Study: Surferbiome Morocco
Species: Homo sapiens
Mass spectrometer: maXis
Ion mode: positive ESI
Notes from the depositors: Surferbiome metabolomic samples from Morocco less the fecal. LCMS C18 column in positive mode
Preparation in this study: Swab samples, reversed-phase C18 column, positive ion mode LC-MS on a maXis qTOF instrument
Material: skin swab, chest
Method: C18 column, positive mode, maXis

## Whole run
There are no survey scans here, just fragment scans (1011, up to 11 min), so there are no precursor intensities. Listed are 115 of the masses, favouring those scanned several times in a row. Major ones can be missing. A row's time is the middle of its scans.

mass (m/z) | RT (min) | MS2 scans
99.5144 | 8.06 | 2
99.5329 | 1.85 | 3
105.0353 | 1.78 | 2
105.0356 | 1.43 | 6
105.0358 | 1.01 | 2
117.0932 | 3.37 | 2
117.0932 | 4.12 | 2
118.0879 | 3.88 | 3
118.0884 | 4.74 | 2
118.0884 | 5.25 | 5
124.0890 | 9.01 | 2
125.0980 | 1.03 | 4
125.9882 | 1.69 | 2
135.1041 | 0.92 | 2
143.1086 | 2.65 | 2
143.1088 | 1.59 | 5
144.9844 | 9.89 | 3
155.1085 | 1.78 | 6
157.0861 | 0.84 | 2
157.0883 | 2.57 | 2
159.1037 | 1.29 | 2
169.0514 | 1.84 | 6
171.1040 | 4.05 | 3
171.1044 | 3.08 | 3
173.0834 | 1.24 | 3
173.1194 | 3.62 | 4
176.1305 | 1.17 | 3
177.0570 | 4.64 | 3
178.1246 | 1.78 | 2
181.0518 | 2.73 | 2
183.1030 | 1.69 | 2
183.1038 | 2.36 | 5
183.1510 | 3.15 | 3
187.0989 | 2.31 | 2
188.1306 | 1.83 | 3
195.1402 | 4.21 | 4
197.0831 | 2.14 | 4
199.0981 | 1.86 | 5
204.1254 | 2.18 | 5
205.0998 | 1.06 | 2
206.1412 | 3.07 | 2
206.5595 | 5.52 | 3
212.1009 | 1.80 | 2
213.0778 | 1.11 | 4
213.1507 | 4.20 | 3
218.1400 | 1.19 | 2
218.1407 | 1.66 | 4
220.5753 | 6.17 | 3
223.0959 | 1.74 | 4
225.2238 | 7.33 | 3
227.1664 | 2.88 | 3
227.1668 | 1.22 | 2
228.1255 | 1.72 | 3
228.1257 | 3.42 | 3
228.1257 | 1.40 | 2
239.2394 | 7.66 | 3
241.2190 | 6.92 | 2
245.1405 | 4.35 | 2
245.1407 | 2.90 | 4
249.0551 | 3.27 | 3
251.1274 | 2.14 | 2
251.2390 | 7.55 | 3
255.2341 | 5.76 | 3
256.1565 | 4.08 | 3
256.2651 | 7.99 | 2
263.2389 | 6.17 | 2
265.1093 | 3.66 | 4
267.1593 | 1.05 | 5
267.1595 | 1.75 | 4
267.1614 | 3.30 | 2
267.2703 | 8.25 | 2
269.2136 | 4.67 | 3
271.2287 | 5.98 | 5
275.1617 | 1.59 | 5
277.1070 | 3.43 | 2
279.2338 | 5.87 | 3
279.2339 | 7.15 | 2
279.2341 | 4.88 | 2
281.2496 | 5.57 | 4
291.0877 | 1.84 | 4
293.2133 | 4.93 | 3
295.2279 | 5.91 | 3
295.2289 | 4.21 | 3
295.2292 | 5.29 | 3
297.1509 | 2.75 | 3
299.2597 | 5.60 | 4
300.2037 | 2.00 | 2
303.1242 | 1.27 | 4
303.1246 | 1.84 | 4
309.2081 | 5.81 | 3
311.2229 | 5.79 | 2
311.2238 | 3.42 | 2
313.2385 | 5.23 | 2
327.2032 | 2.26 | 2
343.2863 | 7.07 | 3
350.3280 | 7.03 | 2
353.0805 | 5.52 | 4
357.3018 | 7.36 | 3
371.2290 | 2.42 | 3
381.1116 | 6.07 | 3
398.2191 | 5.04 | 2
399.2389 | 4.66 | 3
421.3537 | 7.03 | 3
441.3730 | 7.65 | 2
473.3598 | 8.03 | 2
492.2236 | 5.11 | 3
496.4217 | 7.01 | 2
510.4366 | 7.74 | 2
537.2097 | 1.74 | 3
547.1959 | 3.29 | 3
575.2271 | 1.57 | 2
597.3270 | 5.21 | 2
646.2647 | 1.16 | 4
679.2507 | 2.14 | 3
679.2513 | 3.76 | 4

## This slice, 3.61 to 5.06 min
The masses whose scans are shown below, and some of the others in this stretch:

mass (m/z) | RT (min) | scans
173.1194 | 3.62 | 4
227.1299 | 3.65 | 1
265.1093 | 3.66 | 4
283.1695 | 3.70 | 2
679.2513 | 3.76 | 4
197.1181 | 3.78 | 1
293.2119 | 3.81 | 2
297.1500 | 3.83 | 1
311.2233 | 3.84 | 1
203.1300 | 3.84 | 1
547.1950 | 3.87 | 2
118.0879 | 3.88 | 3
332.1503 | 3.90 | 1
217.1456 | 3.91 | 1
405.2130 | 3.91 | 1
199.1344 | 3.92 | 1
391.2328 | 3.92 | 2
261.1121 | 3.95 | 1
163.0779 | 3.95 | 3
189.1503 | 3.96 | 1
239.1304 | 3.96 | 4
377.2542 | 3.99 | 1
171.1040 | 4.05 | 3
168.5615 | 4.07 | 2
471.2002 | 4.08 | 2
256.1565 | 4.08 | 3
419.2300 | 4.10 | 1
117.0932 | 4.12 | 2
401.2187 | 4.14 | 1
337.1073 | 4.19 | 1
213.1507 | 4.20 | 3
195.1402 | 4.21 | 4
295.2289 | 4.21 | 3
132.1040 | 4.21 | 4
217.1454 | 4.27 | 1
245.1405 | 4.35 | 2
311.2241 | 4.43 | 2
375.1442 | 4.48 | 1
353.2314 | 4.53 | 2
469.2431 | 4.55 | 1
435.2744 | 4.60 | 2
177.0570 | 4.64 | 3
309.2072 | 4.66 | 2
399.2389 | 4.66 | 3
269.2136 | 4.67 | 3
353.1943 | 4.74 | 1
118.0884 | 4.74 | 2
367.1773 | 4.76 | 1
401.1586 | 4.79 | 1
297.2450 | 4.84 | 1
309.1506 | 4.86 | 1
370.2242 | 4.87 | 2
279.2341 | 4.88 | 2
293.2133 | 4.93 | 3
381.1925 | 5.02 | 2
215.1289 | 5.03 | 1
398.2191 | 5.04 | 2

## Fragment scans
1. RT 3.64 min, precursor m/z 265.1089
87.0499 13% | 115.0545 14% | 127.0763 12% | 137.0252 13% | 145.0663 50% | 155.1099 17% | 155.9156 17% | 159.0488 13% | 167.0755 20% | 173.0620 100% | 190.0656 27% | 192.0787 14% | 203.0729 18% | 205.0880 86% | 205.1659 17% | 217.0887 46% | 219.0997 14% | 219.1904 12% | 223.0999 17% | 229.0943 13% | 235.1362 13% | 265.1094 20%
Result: Composition C14H17O5+; not identified further. (p = 0.96).
Peak assignments: 115.0545 C9H7+ (loss of C5H10O5); 127.0763 C7H11O2+ (loss of C7H6O3); 137.0252 C7H5O3+ (loss of C7H12O2); 145.0663 C10H9O+ (loss of C4H8O4); 173.0620 C11H9O2+ (loss of C3H8O3); 203.0729 C12H11O3+ (loss of C2H6O2); 205.0880 C12H13O3+ (loss of C2H4O2); 217.0887 C13H13O3+ (loss of CH4O2); 223.0999 C12H15O4+ (loss of C2H2O); 265.1094 C14H17O5+ (precursor)

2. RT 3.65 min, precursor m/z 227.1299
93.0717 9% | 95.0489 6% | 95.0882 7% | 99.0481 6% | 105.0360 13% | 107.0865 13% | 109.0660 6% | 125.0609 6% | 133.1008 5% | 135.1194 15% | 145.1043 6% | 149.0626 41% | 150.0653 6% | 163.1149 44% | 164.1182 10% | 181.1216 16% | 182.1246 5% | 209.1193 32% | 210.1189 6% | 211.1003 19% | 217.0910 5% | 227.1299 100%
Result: Likely formula C12H18O4 ([M+H]+, ion C12H19O4+). (p = 0.87).
Peak assignments: 93.0717 C7H9+ (loss of C5H10O4); 95.0489 C6H7O+ (loss of C6H12O3); 105.0360 C7H5O+; 107.0865 C8H11+ (loss of C4H8O4); 109.0660 C7H9O+ (loss of C5H10O3); 125.0609 C7H9O2+ (loss of C5H10O2); 133.1008 C10H13+ (loss of C2H6O4); 135.1194 C10H15+ (loss of C2H4O4); 149.0626 C9H9O2+; 163.1149 C11H15O+ (loss of CH2O2 + H2O); 209.1193 C12H17O3+ (loss of H2O); 211.1003 C11H15O4+ (loss of CH4); 227.1299 C12H19O4+ (precursor)

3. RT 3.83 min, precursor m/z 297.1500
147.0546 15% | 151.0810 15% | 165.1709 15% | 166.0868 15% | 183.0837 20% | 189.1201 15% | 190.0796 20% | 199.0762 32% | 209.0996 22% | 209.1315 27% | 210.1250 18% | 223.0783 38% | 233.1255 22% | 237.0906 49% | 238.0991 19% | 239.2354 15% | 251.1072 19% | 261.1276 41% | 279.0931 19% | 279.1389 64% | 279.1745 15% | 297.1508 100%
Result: Composition C19H21O3+; not identified further.

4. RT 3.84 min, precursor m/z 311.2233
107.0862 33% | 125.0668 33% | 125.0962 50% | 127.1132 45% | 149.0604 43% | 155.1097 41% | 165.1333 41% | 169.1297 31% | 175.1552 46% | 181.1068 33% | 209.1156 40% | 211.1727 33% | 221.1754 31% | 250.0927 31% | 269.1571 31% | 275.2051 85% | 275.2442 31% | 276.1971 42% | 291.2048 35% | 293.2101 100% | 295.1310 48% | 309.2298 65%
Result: Best ion formula, uncertain: C18H31O4+.

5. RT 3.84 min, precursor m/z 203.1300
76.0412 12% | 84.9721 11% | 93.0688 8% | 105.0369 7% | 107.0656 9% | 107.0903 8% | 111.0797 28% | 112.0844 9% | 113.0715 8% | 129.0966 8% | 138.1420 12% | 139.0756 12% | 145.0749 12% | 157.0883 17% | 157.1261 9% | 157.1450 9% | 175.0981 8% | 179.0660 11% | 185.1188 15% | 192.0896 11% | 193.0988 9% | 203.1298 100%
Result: Best ion formula, uncertain: C10H19O4+.

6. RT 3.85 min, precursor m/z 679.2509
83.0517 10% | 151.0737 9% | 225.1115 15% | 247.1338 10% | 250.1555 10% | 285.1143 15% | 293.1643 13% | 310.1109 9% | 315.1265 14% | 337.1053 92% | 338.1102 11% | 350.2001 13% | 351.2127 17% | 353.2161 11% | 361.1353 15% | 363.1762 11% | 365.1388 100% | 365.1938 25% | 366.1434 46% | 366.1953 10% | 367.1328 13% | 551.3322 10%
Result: Best ion formula, uncertain: C35H35N8O5S+. (p = 0.57).
Peak assignments: 225.1115 C8H13N6O2+
Structure candidates for C35H34N8O5S [M+H]+, most likely first: [C-]#[N+]C(=Cc1cc2c(s1)-c1ccc(N(C)CCOC(=O)NCc3ccc(COc4nc(N)nc5nc[nH]c45)cc3)cc1C2(C)C)C(=O)OC 20%; COC(=O)C(C#N)=Cc1cc2c(s1)-c1ccc(N(C)CCOC(=O)NCc3ccc(COc4nc(N)nc5nc[nH]c45)cc3)cc1C2(C)C 6%; other 74%

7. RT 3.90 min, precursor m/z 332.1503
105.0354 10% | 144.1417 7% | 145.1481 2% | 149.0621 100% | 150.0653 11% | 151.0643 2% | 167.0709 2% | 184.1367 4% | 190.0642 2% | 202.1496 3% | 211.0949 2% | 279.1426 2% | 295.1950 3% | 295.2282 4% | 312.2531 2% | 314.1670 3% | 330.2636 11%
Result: Best ion formula, uncertain: C18H22NO5+. This scan alone may not settle the call. (p = 0.81).
Peak assignments: 105.0354 C7H5O+; 149.0621 C9H9O2+ (loss of C9H13NO3); 184.1367 C10H18NO2+ (loss of C8H4O3)

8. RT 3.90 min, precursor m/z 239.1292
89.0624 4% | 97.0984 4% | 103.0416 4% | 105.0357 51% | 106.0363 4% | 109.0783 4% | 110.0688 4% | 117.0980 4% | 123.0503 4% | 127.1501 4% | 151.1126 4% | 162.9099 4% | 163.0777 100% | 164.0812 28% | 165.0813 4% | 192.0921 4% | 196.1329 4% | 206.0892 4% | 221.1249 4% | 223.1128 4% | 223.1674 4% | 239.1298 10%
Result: Likely formula C13H18O4 ([M+H]+, ion C13H19O4+). This scan alone may not settle the call. (p = 0.93).
Peak assignments: 105.0357 C7H5O+ (loss of C6H14O3); 163.0777 C10H11O2+ (loss of C3H8O2); 239.1298 C13H19O4+ (precursor)

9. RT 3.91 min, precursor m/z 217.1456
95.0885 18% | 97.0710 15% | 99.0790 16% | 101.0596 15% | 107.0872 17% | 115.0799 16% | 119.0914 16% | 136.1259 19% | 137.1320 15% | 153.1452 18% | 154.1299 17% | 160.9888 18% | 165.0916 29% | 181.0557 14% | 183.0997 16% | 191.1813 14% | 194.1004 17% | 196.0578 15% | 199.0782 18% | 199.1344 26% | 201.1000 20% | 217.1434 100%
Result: Best ion formula, uncertain: C11H21O4+.

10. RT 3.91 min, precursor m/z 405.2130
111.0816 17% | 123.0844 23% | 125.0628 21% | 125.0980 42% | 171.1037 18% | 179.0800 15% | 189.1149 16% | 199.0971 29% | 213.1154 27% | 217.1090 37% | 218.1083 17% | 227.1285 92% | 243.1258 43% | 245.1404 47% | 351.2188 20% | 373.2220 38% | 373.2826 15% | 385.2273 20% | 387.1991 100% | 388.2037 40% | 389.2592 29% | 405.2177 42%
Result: Composition C19H33O9+; not identified further. This scan alone may not settle the call.

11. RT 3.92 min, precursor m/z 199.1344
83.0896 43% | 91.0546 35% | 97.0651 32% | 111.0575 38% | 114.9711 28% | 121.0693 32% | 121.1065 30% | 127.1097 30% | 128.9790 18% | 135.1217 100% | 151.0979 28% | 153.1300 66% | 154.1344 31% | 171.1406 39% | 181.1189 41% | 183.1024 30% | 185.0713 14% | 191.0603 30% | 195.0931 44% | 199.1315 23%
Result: Composition C11H19O3+; not identified further. Much of the strong signal is not assigned to this ion.

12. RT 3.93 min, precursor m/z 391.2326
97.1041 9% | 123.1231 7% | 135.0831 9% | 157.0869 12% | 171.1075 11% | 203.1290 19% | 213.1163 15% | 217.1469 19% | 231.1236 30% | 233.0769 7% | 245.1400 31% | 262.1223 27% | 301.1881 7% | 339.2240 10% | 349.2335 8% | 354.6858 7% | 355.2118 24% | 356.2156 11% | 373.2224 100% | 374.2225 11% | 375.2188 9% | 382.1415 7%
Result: Best ion formula, uncertain: C19H35O8+.
Peak assignments: 135.0831 C9H11O+; 157.0869 C8H13O3+; 203.1290 C10H19O4+ (loss of C9H16O4); 217.1469 C11H21O4+ (loss of C8H14O4); 231.1236 C11H19O5+ (loss of C8H16O3); 245.1400 C12H21O5+ (loss of C7H14O3); 355.2118 C19H31O6+ (loss of 2 H2O); 373.2224 C19H33O7+ (loss of H2O)

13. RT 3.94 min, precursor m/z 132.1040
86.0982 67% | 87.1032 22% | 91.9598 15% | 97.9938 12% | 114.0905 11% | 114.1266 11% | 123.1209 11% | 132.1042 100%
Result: Composition C6H14NO2+; not identified further. This scan alone may not settle the call.

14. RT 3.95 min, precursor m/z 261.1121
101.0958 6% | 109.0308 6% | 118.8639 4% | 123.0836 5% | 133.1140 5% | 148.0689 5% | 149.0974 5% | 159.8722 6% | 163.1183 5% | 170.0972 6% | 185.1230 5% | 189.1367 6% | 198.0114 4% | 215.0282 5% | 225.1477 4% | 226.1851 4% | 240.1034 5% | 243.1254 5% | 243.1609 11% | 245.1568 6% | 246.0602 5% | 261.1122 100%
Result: Best ion formula, uncertain: C13H18NaO4+. Another ion of the same compound would help confirm this.

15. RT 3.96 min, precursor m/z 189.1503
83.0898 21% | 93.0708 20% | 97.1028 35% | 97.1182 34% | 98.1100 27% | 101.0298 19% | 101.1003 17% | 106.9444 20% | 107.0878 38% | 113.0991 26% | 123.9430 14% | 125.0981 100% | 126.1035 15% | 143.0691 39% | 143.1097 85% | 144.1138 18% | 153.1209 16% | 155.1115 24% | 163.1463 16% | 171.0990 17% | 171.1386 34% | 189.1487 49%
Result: Likely formula C10H20O3 ([M+H]+, ion C10H21O3+).

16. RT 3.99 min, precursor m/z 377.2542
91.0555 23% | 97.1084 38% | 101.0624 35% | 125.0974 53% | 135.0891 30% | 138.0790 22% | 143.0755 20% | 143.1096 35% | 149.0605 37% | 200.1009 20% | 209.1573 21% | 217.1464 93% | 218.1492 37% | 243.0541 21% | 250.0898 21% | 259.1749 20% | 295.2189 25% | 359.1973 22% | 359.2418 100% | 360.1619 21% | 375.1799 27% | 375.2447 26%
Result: Composition C19H37O7+; not identified further. This scan alone may not settle the call. Much of the strong signal is not assigned to this ion.

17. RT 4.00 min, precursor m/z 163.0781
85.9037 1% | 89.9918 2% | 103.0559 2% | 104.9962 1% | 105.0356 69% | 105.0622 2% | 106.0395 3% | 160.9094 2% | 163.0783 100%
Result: Best ion formula, uncertain: C10H11O2+. This scan alone may not settle the call. (p = 0.89).
Peak assignments: 105.0356 C7H5O+ (loss of C3H6O); 163.0783 C10H11O2+ (precursor)
Structure candidates for C10H10O2 [M+H]+, most likely first: Benzoylacetone, CC(=O)CC(=O)c1ccccc1 33%; Allyl benzoate, C=CCOC(=O)c1ccccc1 14%; other 53%

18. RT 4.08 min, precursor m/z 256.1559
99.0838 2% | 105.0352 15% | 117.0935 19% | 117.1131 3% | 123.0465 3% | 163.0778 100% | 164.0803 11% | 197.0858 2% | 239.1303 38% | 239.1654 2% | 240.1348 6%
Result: Likely formula C13H18O4 ([M+NH4]+, ion C13H22NO4+). (p = 0.95).
Peak assignments: 105.0352 C7H5O+; 117.0935 C6H13O2+ (loss of C7H9NO2); 163.0778 C10H11O2+; 239.1303 C13H19O4+ (loss of NH3)
Structure candidates for C13H18O4 [M+NH4]+, most likely first: 1-(2-hydroxypropoxy)propan-2-yl benzoate, CC(O)COCC(C)OC(=O)c1ccccc1 28%; 1-(1-hydroxypropan-2-yloxy)propan-2-yl benzoate, CC(CO)OCC(C)OC(=O)c1ccccc1 9%; 2-(2-hydroxypropoxy)propyl benzoate, CC(O)COC(C)COC(=O)c1ccccc1 7%; 2-(1-hydroxypropan-2-yloxy)propyl benzoate, CC(CO)OC(C)COC(=O)c1ccccc1 3%; other 53%

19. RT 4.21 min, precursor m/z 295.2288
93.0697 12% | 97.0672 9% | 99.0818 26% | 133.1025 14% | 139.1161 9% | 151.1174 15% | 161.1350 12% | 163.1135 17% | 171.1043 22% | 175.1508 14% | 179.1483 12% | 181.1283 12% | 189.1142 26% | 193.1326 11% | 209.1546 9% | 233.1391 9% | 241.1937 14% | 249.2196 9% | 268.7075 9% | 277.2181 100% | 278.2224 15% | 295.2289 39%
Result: Composition C18H31O3+; not identified further. (p = 0.99).
Peak assignments: 93.0697 C7H9+; 97.0672 C6H9O+ (loss of C12H22O2); 99.0818 C6H11O+ (loss of C12H20O2); 133.1025 C10H13+ (loss of C8H18O3); 161.1350 C12H17+ (loss of C6H14O3); 163.1135 C11H15O+ (loss of C7H16O2); 171.1043 C9H15O3+ (loss of C9H16); 175.1508 C13H19+ (loss of C5H12O3); 209.1546 C13H21O2+ (loss of C5H10O); 277.2181 C18H29O2+ (loss of H2O); 295.2289 C18H31O3+ (precursor)

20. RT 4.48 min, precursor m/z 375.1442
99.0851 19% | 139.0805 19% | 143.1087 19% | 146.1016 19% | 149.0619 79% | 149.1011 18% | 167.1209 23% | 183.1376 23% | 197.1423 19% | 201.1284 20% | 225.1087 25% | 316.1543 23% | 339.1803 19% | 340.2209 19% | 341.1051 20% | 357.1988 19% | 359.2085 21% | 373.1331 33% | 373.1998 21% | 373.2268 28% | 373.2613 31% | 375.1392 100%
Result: Low-mass fragments fit 167.1209 C9H15N2O+.

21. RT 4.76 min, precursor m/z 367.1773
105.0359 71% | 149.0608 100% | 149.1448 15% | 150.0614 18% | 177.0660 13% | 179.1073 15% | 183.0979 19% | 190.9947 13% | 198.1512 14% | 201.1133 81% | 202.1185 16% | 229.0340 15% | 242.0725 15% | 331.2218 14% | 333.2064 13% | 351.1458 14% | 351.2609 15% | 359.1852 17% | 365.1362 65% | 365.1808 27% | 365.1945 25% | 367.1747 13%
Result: Not annotated.

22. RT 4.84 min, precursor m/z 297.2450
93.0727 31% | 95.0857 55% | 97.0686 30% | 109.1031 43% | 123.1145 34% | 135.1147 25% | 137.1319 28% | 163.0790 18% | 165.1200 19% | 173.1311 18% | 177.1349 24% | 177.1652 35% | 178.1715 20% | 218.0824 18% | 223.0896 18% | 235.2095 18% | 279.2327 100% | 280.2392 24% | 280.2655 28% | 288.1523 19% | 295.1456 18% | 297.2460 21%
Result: Composition C18H33O3+; not identified further. Much of the strong signal is not assigned to this ion.

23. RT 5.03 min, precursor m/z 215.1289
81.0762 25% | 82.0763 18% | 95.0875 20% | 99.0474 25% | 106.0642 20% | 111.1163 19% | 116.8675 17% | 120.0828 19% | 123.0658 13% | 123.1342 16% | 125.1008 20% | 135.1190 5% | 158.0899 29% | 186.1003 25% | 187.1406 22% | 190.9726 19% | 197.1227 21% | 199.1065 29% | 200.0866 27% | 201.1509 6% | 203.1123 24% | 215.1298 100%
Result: Low-mass fragments fit 135.1190 C10H15+, 111.1163 C8H15+, 95.0875 C7H11+.

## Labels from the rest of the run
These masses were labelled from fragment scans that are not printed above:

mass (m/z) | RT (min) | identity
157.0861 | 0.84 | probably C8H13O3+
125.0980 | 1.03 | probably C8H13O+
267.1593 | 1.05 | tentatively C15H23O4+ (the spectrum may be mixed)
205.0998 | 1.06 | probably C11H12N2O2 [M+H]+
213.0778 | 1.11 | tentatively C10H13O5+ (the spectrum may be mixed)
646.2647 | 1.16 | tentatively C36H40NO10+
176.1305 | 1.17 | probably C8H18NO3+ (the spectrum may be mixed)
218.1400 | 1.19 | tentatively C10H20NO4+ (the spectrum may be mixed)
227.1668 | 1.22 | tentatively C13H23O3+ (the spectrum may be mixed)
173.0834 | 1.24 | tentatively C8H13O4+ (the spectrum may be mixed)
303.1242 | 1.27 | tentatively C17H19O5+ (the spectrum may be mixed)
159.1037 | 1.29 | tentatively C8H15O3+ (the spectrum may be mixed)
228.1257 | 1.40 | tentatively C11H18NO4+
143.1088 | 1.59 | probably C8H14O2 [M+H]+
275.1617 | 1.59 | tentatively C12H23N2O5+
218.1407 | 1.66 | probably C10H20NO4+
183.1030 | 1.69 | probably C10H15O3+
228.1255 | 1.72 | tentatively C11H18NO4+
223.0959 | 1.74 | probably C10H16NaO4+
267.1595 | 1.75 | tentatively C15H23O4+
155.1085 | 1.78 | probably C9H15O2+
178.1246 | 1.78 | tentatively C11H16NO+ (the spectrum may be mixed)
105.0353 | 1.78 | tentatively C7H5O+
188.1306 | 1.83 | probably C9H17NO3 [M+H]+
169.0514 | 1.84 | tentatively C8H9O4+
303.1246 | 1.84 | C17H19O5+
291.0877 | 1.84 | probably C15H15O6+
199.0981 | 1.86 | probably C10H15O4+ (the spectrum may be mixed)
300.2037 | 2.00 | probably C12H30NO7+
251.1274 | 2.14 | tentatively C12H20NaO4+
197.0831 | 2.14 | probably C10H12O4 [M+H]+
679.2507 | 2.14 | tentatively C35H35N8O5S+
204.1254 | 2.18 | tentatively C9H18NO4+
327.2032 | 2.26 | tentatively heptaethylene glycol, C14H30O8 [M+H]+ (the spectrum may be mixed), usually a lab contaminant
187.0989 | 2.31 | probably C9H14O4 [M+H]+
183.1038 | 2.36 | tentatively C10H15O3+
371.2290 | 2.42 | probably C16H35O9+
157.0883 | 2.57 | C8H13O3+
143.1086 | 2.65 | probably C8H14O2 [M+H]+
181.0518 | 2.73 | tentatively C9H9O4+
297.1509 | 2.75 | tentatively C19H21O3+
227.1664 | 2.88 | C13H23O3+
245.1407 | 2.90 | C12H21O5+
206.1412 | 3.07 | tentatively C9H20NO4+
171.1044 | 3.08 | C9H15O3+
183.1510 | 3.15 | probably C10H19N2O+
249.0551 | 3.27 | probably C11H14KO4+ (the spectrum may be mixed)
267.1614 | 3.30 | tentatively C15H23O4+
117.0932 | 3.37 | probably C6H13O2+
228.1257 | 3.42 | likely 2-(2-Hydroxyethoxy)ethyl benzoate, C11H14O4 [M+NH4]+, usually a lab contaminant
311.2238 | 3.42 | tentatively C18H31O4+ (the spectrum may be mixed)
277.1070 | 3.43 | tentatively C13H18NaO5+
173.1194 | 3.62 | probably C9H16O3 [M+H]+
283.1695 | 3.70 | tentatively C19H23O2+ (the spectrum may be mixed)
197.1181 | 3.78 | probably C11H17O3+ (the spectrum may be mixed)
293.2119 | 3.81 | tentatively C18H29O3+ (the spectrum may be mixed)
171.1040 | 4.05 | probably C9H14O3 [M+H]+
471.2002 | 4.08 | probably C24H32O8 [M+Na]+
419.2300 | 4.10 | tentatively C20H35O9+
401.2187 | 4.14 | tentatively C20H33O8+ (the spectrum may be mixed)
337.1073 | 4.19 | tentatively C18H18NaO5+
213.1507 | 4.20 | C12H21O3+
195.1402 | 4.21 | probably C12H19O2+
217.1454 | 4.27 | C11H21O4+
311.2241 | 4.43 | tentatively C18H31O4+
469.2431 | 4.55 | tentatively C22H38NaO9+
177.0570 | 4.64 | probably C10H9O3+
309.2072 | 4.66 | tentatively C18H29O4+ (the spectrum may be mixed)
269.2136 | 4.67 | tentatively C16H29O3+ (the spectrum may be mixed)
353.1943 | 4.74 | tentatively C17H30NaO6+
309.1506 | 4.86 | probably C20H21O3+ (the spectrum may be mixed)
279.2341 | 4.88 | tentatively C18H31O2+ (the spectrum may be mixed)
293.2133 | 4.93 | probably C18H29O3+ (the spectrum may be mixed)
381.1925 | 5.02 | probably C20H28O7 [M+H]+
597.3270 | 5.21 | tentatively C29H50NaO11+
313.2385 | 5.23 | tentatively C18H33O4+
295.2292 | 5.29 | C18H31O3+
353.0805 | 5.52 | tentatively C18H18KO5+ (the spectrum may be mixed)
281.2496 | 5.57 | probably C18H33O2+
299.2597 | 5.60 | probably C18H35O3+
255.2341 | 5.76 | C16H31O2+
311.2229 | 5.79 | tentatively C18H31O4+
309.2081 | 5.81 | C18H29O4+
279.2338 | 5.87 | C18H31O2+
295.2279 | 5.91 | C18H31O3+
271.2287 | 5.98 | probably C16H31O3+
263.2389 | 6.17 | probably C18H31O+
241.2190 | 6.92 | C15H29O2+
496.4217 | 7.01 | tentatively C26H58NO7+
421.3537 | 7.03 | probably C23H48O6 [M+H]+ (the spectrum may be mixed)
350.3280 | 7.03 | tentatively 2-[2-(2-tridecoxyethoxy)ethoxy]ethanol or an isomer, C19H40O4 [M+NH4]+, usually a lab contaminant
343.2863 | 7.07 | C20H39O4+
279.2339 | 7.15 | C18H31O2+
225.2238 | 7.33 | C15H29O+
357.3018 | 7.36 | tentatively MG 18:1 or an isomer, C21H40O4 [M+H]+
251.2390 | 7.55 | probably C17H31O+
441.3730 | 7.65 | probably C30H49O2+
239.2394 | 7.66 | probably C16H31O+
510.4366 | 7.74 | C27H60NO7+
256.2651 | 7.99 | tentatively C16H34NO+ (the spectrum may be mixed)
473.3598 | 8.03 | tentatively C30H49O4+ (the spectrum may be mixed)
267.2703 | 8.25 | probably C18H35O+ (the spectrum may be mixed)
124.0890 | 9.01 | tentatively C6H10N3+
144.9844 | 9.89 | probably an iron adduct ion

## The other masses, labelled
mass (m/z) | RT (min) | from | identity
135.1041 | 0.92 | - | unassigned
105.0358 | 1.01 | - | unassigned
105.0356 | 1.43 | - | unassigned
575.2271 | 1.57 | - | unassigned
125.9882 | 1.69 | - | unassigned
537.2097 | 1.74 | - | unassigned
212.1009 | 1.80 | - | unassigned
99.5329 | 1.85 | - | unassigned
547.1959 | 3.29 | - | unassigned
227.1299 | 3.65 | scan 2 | probably C12H18O4 [M+H]+
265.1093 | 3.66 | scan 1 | C14H17O5+
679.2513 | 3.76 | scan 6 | tentatively C35H35N8O5S+
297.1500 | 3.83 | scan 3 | probably C19H21O3+
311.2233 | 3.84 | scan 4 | tentatively C18H31O4+
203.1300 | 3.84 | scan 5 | tentatively C10H19O4+
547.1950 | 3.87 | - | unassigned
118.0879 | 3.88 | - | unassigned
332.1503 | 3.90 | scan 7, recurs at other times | tentatively C18H22NO5+ (perhaps background, or a peak's tail)
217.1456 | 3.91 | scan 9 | tentatively C11H21O4+
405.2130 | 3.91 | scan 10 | probably C19H33O9+
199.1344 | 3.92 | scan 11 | probably C11H19O3+ (the spectrum may be mixed)
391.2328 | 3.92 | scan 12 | tentatively C19H35O8+
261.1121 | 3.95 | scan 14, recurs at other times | tentatively C13H18NaO4+ (perhaps background, or a peak's tail)
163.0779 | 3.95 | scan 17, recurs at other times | tentatively C10H11O2+ (perhaps background, or a peak's tail)
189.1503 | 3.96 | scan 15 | probably C10H20O3 [M+H]+
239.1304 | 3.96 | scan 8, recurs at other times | probably C13H18O4 [M+H]+ (perhaps background, or a peak's tail)
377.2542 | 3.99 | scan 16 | probably C19H37O7+ (the spectrum may be mixed)
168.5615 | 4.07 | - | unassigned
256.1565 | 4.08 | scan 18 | probably C13H18O4 [M+NH4]+
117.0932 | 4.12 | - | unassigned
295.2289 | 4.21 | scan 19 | C18H31O3+
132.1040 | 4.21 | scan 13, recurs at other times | probably C6H14NO2+ (perhaps background, or a peak's tail)
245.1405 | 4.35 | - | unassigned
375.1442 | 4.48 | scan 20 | unassigned
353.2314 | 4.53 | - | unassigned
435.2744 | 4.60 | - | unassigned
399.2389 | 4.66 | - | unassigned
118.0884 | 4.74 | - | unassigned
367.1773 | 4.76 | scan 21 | unassigned
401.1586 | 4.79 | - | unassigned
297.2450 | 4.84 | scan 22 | probably C18H33O3+ (the spectrum may be mixed)
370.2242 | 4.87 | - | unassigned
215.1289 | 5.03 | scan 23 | unassigned
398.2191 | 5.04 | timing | probably [M+NH4]+ of the molecule that gives 381.1925 (C20H28O7)
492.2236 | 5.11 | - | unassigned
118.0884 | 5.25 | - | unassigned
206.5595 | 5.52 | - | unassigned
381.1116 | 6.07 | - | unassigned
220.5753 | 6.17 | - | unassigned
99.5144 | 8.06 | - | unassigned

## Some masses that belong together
- At 5.02 min, 2 masses probably come from one molecule, C20H28O7: 381.1925 [M+H]+ and 398.2191 [M+NH4]+.